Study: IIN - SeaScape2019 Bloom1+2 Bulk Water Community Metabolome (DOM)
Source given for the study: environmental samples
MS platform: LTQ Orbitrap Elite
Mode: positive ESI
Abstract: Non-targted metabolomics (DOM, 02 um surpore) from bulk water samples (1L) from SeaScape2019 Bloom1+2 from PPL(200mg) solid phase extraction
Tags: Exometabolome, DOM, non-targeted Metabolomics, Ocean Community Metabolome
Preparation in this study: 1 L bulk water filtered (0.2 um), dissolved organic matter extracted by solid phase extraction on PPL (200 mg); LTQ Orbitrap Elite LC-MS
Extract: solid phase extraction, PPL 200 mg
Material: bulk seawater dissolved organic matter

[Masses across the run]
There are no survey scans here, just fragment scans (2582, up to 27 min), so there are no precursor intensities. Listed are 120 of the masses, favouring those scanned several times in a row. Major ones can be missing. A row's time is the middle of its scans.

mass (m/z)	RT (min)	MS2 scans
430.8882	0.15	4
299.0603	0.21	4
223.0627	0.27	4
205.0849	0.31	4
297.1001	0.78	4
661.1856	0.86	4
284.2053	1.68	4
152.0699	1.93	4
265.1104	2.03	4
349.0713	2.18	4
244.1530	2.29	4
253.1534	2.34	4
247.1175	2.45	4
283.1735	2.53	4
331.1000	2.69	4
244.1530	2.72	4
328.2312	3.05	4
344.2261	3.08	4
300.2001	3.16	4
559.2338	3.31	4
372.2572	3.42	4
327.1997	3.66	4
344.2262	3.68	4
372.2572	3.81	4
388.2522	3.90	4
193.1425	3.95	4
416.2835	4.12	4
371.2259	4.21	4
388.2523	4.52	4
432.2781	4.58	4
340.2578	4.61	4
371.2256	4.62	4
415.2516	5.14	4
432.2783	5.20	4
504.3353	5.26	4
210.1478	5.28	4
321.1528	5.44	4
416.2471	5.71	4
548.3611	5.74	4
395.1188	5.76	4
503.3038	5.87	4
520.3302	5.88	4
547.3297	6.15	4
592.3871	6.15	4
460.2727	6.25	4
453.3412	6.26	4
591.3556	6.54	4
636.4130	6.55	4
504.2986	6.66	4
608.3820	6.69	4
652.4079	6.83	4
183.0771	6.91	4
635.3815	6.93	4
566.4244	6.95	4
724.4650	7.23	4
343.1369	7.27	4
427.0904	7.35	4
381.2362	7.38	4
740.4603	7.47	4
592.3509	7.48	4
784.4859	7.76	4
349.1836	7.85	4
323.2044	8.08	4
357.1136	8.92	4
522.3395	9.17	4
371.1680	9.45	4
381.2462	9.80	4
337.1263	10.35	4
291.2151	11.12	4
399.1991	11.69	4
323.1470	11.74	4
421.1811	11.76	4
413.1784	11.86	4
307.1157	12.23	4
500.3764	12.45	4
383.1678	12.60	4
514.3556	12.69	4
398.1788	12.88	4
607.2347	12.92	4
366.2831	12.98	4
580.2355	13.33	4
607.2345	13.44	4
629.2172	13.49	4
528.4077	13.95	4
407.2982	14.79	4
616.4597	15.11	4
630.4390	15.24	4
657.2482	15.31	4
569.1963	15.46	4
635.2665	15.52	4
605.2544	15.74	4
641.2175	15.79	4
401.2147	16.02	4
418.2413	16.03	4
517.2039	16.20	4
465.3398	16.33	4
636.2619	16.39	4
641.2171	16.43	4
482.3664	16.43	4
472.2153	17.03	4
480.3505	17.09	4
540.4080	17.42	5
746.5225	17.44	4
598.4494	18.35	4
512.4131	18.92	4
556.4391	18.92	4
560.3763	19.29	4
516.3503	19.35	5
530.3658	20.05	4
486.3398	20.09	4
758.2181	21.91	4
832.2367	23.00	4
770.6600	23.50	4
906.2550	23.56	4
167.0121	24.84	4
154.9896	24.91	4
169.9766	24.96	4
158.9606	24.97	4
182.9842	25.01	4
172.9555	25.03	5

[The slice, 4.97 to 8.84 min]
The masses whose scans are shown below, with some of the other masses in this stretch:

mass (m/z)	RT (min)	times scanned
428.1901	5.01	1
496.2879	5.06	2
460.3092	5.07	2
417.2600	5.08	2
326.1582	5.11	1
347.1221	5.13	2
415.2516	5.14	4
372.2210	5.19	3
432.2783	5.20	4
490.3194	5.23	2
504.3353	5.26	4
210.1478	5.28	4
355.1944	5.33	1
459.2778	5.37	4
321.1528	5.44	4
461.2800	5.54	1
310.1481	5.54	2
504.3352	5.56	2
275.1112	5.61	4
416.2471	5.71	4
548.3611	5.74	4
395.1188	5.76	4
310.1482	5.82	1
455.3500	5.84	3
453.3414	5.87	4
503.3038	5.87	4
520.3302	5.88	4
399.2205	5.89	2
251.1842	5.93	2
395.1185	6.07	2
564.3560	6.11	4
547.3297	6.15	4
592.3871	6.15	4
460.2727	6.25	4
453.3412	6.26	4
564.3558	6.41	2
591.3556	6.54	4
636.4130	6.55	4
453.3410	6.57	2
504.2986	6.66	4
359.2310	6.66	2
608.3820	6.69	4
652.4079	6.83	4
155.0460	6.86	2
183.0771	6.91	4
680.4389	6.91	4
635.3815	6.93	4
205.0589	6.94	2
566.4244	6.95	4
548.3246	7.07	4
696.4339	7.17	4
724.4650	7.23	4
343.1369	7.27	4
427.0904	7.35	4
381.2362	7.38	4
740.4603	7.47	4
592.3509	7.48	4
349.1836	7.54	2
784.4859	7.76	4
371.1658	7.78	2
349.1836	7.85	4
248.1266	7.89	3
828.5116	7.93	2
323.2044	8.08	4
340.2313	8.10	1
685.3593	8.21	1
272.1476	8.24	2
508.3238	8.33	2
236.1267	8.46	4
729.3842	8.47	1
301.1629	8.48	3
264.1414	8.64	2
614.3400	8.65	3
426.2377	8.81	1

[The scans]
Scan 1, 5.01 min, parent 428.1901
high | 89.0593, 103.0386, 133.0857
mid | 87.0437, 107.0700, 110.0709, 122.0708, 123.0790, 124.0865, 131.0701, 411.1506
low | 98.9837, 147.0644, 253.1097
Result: Low-mass fragments fit 133.0857 C6H13O3+, 131.0701 C6H11O3+, 124.0865 C6H10N3+, 122.0708 C6H8N3+, 110.0709 C5H8N3+, 107.0700 C4H11O3+, 103.0386 C4H7O3+, 89.0593 C4H9O2+, 87.0437 C4H7O2+. Tentative formulas, best first: C21H26N5O5+ 0.39. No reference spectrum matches.

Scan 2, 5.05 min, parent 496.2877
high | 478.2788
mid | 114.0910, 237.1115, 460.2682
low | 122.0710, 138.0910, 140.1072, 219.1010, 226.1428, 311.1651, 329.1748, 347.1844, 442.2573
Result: C26H42NO8+; most likely C26H41NO8 as [M+H]+. No structure assigned.
Peaks:
- 478.2788 C26H40NO7+ loss of H2O
- 460.2682 C26H38NO6+ loss of 2 H2O
- 442.2573 C26H36NO5+ loss of 3 H2O
- 347.1844 C20H27O5+
- 237.1115 C13H17O4+
- 138.0910 C8H12NO+
- 114.0910 C6H12NO+

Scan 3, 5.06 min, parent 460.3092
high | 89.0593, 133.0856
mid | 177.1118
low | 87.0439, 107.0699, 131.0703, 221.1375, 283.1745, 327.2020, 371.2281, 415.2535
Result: [M+NH4]+ of C20H42O10; best candidate, uncertain: PEG-10EO, CCOCCOCCOCCOCCOCCOCCOCCOCCOCCO. Likely class: Organooxygen compounds.
Candidates for C20H42O10 [M+NH4]+, with the chance of each:
- 0.54 PEG-10EO, CCOCCOCCOCCOCCOCCOCCOCCOCCOCCO
- 0.46 something else
Peaks:
- 415.2535 C18H39O10+ loss of C2H7N
- 177.1118 C8H17O4+
- 133.0856 C6H13O3+
- 107.0699 C4H11O3+
- 89.0593 C4H9O2+

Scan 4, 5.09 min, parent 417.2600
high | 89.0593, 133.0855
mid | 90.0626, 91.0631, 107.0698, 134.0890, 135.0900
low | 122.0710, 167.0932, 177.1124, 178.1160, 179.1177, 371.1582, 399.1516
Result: Low-mass fragments fit 133.0855 C6H13O3+, 122.0710 C6H8N3+, 107.0698 C4H11O3+, 89.0593 C4H9O2+. Formula: undetermined. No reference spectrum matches.

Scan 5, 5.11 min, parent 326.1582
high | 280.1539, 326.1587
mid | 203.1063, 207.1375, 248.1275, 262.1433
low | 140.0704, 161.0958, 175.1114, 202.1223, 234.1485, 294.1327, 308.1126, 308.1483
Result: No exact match. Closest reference: 3-Pyrrolidineacetic acid, 2-carboxy-4-[(1Z,3E,5R)-5-carboxy-1-methyl-1,3-hexadien-1-yl]-, (2S,3S,4S)-, CC(=CC=CC(C)C(=O)O)C1CNC(C(=O)O)C1CC(=O)O ([M+H]+ 312.1442), shifted by +14.0157 (+CH2). Formula C16H23NO6, [M+H]+. Treat the relationship as a lead only.
Peaks:
- 326.1587 C16H24NO6+ precursor
- 308.1483 C16H22NO5+ loss of H2O
- 294.1327 C15H20NO5+ loss of CH4O
- 280.1539 C15H22NO4+ loss of CH2O2
- 262.1433 C15H20NO3+ loss of CH2O2 + H2O
- 248.1275 C14H18NO3+ loss of C2H6O3
- 234.1485 C14H20NO2+ loss of C2H4O4
- 207.1375 C13H19O2+
- 203.1063 C13H15O2+
- 202.1223 C13H16NO+
- 175.1114 C12H15O+
- 161.0958 C11H13O+
- 140.0704 C7H10NO2+

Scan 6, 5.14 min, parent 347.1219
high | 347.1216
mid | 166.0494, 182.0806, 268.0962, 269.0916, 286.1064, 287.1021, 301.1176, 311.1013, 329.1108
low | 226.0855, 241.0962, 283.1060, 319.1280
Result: C17H19N2O6+; most likely C17H18N2O6 as [M+H]+. No structure assigned.
Peaks:
- 347.1216 C17H19N2O6+ precursor
- 329.1108 C17H17N2O5+ loss of H2O
- 319.1280 C16H19N2O5+ loss of CO
- 311.1013 C17H15N2O4+ loss of 2 H2O
- 301.1176 C16H17N2O4+ loss of CH2O2
- 287.1021 C15H15N2O4+ loss of C2H4O2
- 286.1064 C16H16NO4+ loss of CH3NO2
- 283.1060 C16H15N2O3+ loss of CH2O2 + H2O
- 269.0916 C15H13N2O3+ loss of C2H6O3
- 268.0962 C16H14NO3+ loss of CH5NO3
- 241.0962 C14H13N2O2+
- 226.0855 C14H12NO2+
- 182.0806 C9H12NO3+
- 166.0494 C8H8NO3+

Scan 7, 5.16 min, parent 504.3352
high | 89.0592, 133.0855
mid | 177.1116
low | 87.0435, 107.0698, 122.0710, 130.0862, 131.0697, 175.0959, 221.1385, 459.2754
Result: [M+NH4]+ of C22H46O11; best candidate, uncertain: CCOCCOCCOCCOCCOCCOCCOCCOCCOCCOCCO. Likely class: Organooxygen compounds.
Candidates for C22H46O11 [M+NH4]+, with the chance of each:
- 0.64 CCOCCOCCOCCOCCOCCOCCOCCOCCOCCOCCO
- 0.03 OCCOCCOCCOCCOCCCCOCCOCCOCCOCCOCCO
- 0.33 something else
Peaks:
- 177.1116 C8H17O4+
- 133.0855 C6H13O3+
- 107.0698 C4H11O3+
- 89.0592 C4H9O2+
- 87.0435 C4H7O2+

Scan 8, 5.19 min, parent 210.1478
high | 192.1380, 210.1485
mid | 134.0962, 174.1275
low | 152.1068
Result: [M+H]+ of C12H19NO2, probably 1-[N-(2-hydroxypropyl)anilino]propan-2-ol, CC(O)CN(CC(C)O)c1ccccc1. Likely class: Organonitrogen compounds.
Candidates for C12H19NO2 [M+H]+, with the chance of each:
- 0.71 1-[N-(2-hydroxypropyl)anilino]propan-2-ol, CC(O)CN(CC(C)O)c1ccccc1
- 0.04 1-[2-(2-hydroxypropylamino)phenyl]propan-2-ol, CC(O)CNc1ccccc1CC(C)O
- 0.25 something else
Peaks:
- 210.1485 C12H20NO2+ precursor
- 192.1380 C12H18NO+ loss of H2O
- 174.1275 C12H16N+ loss of 2 H2O
- 134.0962 C9H12N+ loss of C3H8O2

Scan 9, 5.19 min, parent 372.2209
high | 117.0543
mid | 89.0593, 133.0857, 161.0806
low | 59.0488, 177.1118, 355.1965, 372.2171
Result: [M+NH4]+ of C15H30O9, probably COC(=O)COCCOCCOCCOCCOCCOCCO. Likely class: Carboxylic acids and derivatives.
Candidates for C15H30O9 [M+NH4]+, with the chance of each:
- 0.73 COC(=O)COCCOCCOCCOCCOCCOCCO
- 0.05 O=C(O)CCOCCOCCOCCOCCOCCOCCO
- 0.22 something else
Peaks:
- 372.2171 C15H34NO9+ precursor
- 177.1118 C8H17O4+ (*CCOCCOCCOCCO)
- 161.0806 C7H13O4+
- 133.0857 C6H13O3+ (*CCOCCOCCO)
- 117.0543 C5H9O3+
- 89.0593 C4H9O2+ (*CCOCCO)

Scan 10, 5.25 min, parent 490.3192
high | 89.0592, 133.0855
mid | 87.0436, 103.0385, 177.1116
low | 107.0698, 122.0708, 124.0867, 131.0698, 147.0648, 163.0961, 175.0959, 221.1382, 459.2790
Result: [M+NH4]+ of C21H44O11; best candidate, uncertain: COCCOCCOCCOCCOCCOCCOCCOCCOCCOCCO. Likely class: Organooxygen compounds.
Candidates for C21H44O11 [M+NH4]+, with the chance of each:
- 0.53 COCCOCCOCCOCCOCCOCCOCCOCCOCCOCCO
- 0.47 something else
Peaks:
- 177.1116 C8H17O4+
- 175.0959 C8H15O4+
- 147.0648 C6H11O4+
- 133.0855 C6H13O3+
- 131.0698 C6H11O3+
- 107.0698 C4H11O3+
- 103.0385 C4H7O3+
- 89.0592 C4H9O2+
- 87.0436 C4H7O2+

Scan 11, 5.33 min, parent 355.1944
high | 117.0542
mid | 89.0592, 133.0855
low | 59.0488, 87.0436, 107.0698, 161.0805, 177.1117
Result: [M+H]+ of C15H30O9; best candidate, uncertain: COC(=O)COCCOCCOCCOCCOCCOCCO. Likely class: Carboxylic acids and derivatives.
Candidates for C15H30O9 [M+H]+, with the chance of each:
- 0.62 COC(=O)COCCOCCOCCOCCOCCOCCO
- 0.38 something else
Peaks:
- 161.0805 C7H13O4+
- 133.0855 C6H13O3+
- 117.0542 C5H9O3+
- 89.0592 C4H9O2+
- 59.0488 C3H7O+

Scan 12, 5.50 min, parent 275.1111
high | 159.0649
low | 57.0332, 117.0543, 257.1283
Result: Best ion formula, uncertain: C12H19O7+. This spectrum alone may not be enough to confirm it.
Peaks:
- 159.0649 C7H11O4+
- 117.0543 C5H9O3+
- 57.0332 C3H5O+

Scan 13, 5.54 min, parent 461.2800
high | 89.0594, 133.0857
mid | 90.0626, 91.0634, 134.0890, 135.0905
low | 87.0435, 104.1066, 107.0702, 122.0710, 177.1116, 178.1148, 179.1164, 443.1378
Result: Low-mass fragments fit 135.0905 C8H11N2+, 133.0857 C6H13O3+, 122.0710 C6H8N3+, 107.0702 C4H11O3+, 104.1066 C5H14NO+, 89.0594 C4H9O2+, 87.0435 C4H7O2+. Formula: undetermined. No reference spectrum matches.

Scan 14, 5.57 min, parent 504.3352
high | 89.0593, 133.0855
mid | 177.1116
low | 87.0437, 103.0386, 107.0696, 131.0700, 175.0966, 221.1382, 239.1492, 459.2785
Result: [M+NH4]+ of C22H46O11; best candidate, uncertain: CCOCCOCCOCCOCCOCCOCCOCCOCCOCCOCCO. Likely class: Organooxygen compounds.
Candidates for C22H46O11 [M+NH4]+, with the chance of each:
- 0.64 CCOCCOCCOCCOCCOCCOCCOCCOCCOCCOCCO
- 0.03 OCCOCCOCCOCCOCCCCOCCOCCOCCOCCOCCO
- 0.33 something else
Peaks:
- 177.1116 C8H17O4+
- 133.0855 C6H13O3+
- 107.0696 C4H11O3+
- 89.0593 C4H9O2+
- 87.0437 C4H7O2+

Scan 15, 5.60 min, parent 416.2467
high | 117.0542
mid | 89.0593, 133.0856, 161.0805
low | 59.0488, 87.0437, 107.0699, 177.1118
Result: Tentatively COC(=O)COCCOCCOCCOCCOCCOCCOCCO or a related isomer (C17H34O10, [M+NH4]+). Likely class: Carboxylic acids and derivatives.
Candidates for C17H34O10 [M+NH4]+, with the chance of each:
- 0.38 COC(=O)COCCOCCOCCOCCOCCOCCOCCO
- 0.62 something else
Peaks:
- 177.1118 C8H17O4+
- 161.0805 C7H13O4+
- 133.0856 C6H13O3+
- 117.0542 C5H9O3+
- 89.0593 C4H9O2+

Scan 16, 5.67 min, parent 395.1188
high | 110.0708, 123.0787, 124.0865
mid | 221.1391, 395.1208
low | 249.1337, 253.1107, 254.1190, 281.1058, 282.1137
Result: Tentative formulas, best first: C17H23N4O3S2+ 0.57. Top candidate: [M+H]+ of C17H22N4O3S2. Under C17H23N4O3S2+: peaks explained: 281.1058 C12H17N4O2S+, 253.1107 C11H17N4OS+, 249.1337 C12H17N4O2+, 124.0865 C6H10N3+, 110.0708 C5H8N3+. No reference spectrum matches.

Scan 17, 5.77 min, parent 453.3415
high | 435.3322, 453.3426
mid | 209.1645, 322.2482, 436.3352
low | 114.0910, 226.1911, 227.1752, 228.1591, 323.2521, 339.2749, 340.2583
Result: [M+H]+ of C24H44N4O4; best candidate, uncertain: O=C1CCCCCNC(=O)CCCCCNC(=O)CCCCCNC(=O)CCCCCN1. Likely class: Lactams.
Candidates for C24H44N4O4 [M+H]+, with the chance of each:
- 0.65 O=C1CCCCCNC(=O)CCCCCNC(=O)CCCCCNC(=O)CCCCCN1
- 0.35 something else
Peaks:
- 453.3426 C24H45N4O4+ precursor
- 435.3322 C24H43N4O3+ loss of H2O
- 340.2583 C18H34N3O3+
- 322.2482 C18H32N3O2+
- 228.1591 C12H22NO3+
- 209.1645 C12H21N2O+

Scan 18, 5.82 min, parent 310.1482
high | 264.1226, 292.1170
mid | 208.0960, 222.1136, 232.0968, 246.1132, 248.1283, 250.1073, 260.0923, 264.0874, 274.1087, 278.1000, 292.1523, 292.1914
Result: The ion is C12H24NO8+. This scan alone may not settle the call.

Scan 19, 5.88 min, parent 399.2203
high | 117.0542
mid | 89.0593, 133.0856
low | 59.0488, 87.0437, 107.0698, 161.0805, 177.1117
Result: [M+H]+ of C17H34O10; best candidate, uncertain: COC(=O)COCCOCCOCCOCCOCCOCCOCCO. Likely class: Carboxylic acids and derivatives.
Candidates for C17H34O10 [M+H]+, with the chance of each:
- 0.60 COC(=O)COCCOCCOCCOCCOCCOCCOCCO
- 0.05 O=C(O)CCOCCOCCOCCOCCOCCOCCOCCO
- 0.35 something else
Peaks:
- 161.0805 C7H13O4+
- 133.0856 C6H13O3+
- 117.0542 C5H9O3+
- 89.0593 C4H9O2+
- 59.0488 C3H7O+

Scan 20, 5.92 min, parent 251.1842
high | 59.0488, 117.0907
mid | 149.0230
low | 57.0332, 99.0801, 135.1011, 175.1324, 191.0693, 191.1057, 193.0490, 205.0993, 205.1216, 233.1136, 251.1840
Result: [M+H]+ of C12H26O5; best candidate, uncertain: Tetrapropylene glycol, CC(O)COC(C)COC(C)COC(C)CO. Likely class: Organooxygen compounds.
Candidates for C12H26O5 [M+H]+, with the chance of each:
- 0.51 Tetrapropylene glycol, CC(O)COC(C)COC(C)COC(C)CO
- 0.07 CC(O)COCC(C)OC(C)COCC(C)O
- 0.06 1-[2-[2-(2-hydroxypropoxy)propoxy]propoxy]propan-2-ol, CC(O)COCC(C)OCC(C)OCC(C)O
- 0.04 3-[3-[3-(3-hydroxypropoxy)propoxy]propoxy]propan-1-ol, OCCCOCCCOCCCOCCCO
- 0.32 something else
Peaks:
- 251.1840 C12H27O5+ precursor
- 175.1324 C9H19O3+ loss of C3H8O2
- 117.0907 C6H13O2+
- 59.0488 C3H7O+
- 57.0332 C3H5O+

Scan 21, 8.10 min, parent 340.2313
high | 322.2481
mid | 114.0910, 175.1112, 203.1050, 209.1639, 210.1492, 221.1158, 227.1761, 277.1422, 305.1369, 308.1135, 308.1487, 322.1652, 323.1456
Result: Low-mass fragments fit 114.0910 C6H12NO+. Formula: undetermined. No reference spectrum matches.

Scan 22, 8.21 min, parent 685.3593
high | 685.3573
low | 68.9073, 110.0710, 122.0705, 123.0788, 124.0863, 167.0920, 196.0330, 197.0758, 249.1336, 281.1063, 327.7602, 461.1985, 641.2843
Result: Low-mass fragments fit 167.0920 C7H11N4O+, 124.0863 C6H10N3+, 122.0705 C6H8N3+, 110.0710 C5H8N3+. Formula: undetermined. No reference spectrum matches.

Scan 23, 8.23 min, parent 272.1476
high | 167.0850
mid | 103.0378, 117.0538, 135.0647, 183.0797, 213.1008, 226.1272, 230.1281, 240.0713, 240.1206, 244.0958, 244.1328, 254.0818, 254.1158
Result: Low-mass fragments fit 135.0647 C5H11O4+, 117.0538 C5H9O3+. Formula: undetermined. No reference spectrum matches.

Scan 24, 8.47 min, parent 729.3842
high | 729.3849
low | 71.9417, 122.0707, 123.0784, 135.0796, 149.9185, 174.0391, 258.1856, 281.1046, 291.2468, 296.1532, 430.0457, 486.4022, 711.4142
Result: The ion is C31H62NaO17+. This ion alone may not settle the call.

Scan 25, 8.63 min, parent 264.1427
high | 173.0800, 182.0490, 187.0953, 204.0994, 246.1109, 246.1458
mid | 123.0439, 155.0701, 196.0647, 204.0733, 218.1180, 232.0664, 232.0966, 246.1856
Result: Precursor loses C3H9NO2 to 173.0800. Formula: undetermined. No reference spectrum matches.

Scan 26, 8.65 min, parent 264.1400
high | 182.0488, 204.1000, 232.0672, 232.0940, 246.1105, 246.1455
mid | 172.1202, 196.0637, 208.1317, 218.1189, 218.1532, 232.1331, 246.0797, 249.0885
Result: Formula: undetermined. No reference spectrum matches.

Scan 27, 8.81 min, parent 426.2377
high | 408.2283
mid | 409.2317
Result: C23H37ClNO4+; most likely C23H36ClNO4 as [M+H]+. No structure assigned.
Candidates for C23H36ClNO4 [M+H]+, with the chance of each:
- 0.45 CC(=CCC1CCCC2(CCCC2C(C)C=CC(O)C=C(Cl)CCO)N1)C(=O)O
- 0.55 something else
Peaks:
- 408.2283 C23H35ClNO3+ loss of H2O

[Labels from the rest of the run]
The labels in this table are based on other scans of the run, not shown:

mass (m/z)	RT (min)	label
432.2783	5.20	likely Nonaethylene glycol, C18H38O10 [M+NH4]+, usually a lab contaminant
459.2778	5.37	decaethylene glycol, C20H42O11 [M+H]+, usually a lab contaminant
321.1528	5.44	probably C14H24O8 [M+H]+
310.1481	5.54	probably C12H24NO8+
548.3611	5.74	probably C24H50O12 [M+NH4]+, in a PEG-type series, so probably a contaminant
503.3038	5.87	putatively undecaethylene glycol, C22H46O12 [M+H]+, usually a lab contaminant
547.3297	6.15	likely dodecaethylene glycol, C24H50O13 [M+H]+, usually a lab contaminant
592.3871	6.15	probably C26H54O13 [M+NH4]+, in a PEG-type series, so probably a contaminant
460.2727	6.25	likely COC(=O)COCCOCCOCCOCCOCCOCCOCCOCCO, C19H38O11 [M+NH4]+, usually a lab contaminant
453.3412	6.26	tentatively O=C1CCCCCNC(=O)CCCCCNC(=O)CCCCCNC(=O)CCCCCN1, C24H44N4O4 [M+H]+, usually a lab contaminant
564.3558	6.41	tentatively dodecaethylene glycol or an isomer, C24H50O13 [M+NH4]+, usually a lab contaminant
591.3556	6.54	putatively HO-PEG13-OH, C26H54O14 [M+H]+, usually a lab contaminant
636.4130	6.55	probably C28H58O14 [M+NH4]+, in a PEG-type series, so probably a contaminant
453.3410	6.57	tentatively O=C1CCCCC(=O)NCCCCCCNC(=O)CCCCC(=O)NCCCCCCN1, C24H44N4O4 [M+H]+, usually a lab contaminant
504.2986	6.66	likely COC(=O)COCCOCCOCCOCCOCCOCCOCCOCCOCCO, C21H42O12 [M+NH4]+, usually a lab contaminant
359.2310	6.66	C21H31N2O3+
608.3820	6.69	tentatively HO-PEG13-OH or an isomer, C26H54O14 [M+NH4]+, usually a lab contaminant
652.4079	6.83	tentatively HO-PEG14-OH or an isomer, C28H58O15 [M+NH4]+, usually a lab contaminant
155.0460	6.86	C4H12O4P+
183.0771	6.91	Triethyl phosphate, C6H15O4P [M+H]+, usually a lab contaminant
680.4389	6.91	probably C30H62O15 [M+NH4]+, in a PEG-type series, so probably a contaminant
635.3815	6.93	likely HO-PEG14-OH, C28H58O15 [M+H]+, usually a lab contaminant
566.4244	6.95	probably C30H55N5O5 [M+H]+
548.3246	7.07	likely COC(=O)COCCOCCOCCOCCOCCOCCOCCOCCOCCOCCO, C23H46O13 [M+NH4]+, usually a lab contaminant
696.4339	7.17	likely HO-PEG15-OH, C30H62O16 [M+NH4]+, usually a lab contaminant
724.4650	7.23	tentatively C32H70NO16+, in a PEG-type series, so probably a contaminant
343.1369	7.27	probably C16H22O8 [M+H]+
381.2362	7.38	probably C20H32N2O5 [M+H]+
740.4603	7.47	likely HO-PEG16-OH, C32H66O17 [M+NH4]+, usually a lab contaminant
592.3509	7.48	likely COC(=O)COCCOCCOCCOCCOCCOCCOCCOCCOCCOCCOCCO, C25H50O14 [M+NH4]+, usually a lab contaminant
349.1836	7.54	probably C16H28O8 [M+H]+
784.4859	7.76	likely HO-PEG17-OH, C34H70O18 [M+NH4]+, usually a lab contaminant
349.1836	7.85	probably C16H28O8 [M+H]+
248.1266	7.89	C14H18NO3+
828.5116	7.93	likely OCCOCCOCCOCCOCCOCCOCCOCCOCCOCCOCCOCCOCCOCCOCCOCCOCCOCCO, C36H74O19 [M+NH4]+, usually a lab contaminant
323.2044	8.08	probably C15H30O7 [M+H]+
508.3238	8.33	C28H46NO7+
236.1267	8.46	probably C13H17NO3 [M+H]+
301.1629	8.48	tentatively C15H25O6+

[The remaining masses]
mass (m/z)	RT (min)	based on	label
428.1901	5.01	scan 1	no label
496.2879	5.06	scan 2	probably C26H41NO8 [M+H]+
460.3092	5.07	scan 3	tentatively PEG-10EO, C20H42O10 [M+NH4]+, usually a lab contaminant
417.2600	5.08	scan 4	no label
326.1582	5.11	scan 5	probably C16H23NO6 [M+H]+
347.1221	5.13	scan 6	probably C17H18N2O6 [M+H]+
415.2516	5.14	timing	probably [M+H]+ of the molecule that gives 432.2783 (likely Nonaethylene glycol), usually a lab contaminant
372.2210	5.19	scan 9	likely COC(=O)COCCOCCOCCOCCOCCOCCO, C15H30O9 [M+NH4]+, usually a lab contaminant
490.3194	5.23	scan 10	tentatively COCCOCCOCCOCCOCCOCCOCCOCCOCCOCCO, C21H44O11 [M+NH4]+, usually a lab contaminant
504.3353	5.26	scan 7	tentatively CCOCCOCCOCCOCCOCCOCCOCCOCCOCCOCCO, C22H46O11 [M+NH4]+, usually a lab contaminant
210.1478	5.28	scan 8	likely 1-[N-(2-hydroxypropyl)anilino]propan-2-ol, C12H19NO2 [M+H]+, usually a lab contaminant
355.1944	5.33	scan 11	tentatively COC(=O)COCCOCCOCCOCCOCCOCCO, C15H30O9 [M+H]+, usually a lab contaminant
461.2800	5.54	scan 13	no label
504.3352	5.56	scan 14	tentatively CCOCCOCCOCCOCCOCCOCCOCCOCCOCCOCCO, C22H46O11 [M+NH4]+, usually a lab contaminant
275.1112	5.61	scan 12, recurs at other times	tentatively C12H19O7+ (perhaps background, or a peak's tail)
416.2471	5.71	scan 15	tentatively COC(=O)COCCOCCOCCOCCOCCOCCOCCO or an isomer, C17H34O10 [M+NH4]+, usually a lab contaminant
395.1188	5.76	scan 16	no label
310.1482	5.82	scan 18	probably C12H24NO8+
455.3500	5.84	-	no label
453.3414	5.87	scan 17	tentatively O=C1CCCCCNC(=O)CCCCCNC(=O)CCCCCNC(=O)CCCCCN1, C24H44N4O4 [M+H]+, usually a lab contaminant
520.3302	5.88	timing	probably [M+NH4]+ of the molecule that gives 503.3038 (putatively undecaethylene glycol), usually a lab contaminant
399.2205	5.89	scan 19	tentatively COC(=O)COCCOCCOCCOCCOCCOCCOCCO, C17H34O10 [M+H]+, usually a lab contaminant
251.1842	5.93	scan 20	tentatively Tetrapropylene glycol, C12H26O5 [M+H]+, usually a lab contaminant
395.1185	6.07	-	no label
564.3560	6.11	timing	probably [M+NH4]+ of the molecule that gives 547.3297 (likely dodecaethylene glycol), usually a lab contaminant
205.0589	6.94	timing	probably [M+Na]+ of the molecule that gives 183.0771 (Triethyl phosphate), usually a lab contaminant
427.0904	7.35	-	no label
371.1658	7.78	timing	probably [M+Na]+ of the molecule that gives 349.1836 (C16H28O8)
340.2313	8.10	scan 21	no label
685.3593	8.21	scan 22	no label
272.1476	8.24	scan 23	no label
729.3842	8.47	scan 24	probably C31H62NaO17+
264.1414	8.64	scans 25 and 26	no label
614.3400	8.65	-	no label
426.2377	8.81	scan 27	probably C23H36ClNO4 [M+H]+

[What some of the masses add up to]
- At 5.20 min, 2 masses probably come from one molecule, likely Nonaethylene glycol (C18H38O10), usually a lab contaminant: 432.2783 [M+NH4]+ and 415.2516 [M+H]+.
- At 5.87 min, 2 masses probably come from one molecule, putatively undecaethylene glycol (C22H46O12), usually a lab contaminant: 503.3038 [M+H]+ and 520.3302 [M+NH4]+.
- At 6.15 min, 2 masses probably come from one molecule, likely dodecaethylene glycol (C24H50O13), usually a lab contaminant: 547.3297 [M+H]+ and 564.3560 [M+NH4]+.
- At 6.91 min, 2 masses probably come from one molecule, Triethyl phosphate (C6H15O4P), usually a lab contaminant: 183.0771 [M+H]+ and 205.0589 [M+Na]+.
- At 7.85 min, 2 masses probably come from one molecule, C16H28O8: 349.1836 [M+H]+ and 371.1658 [M+Na]+.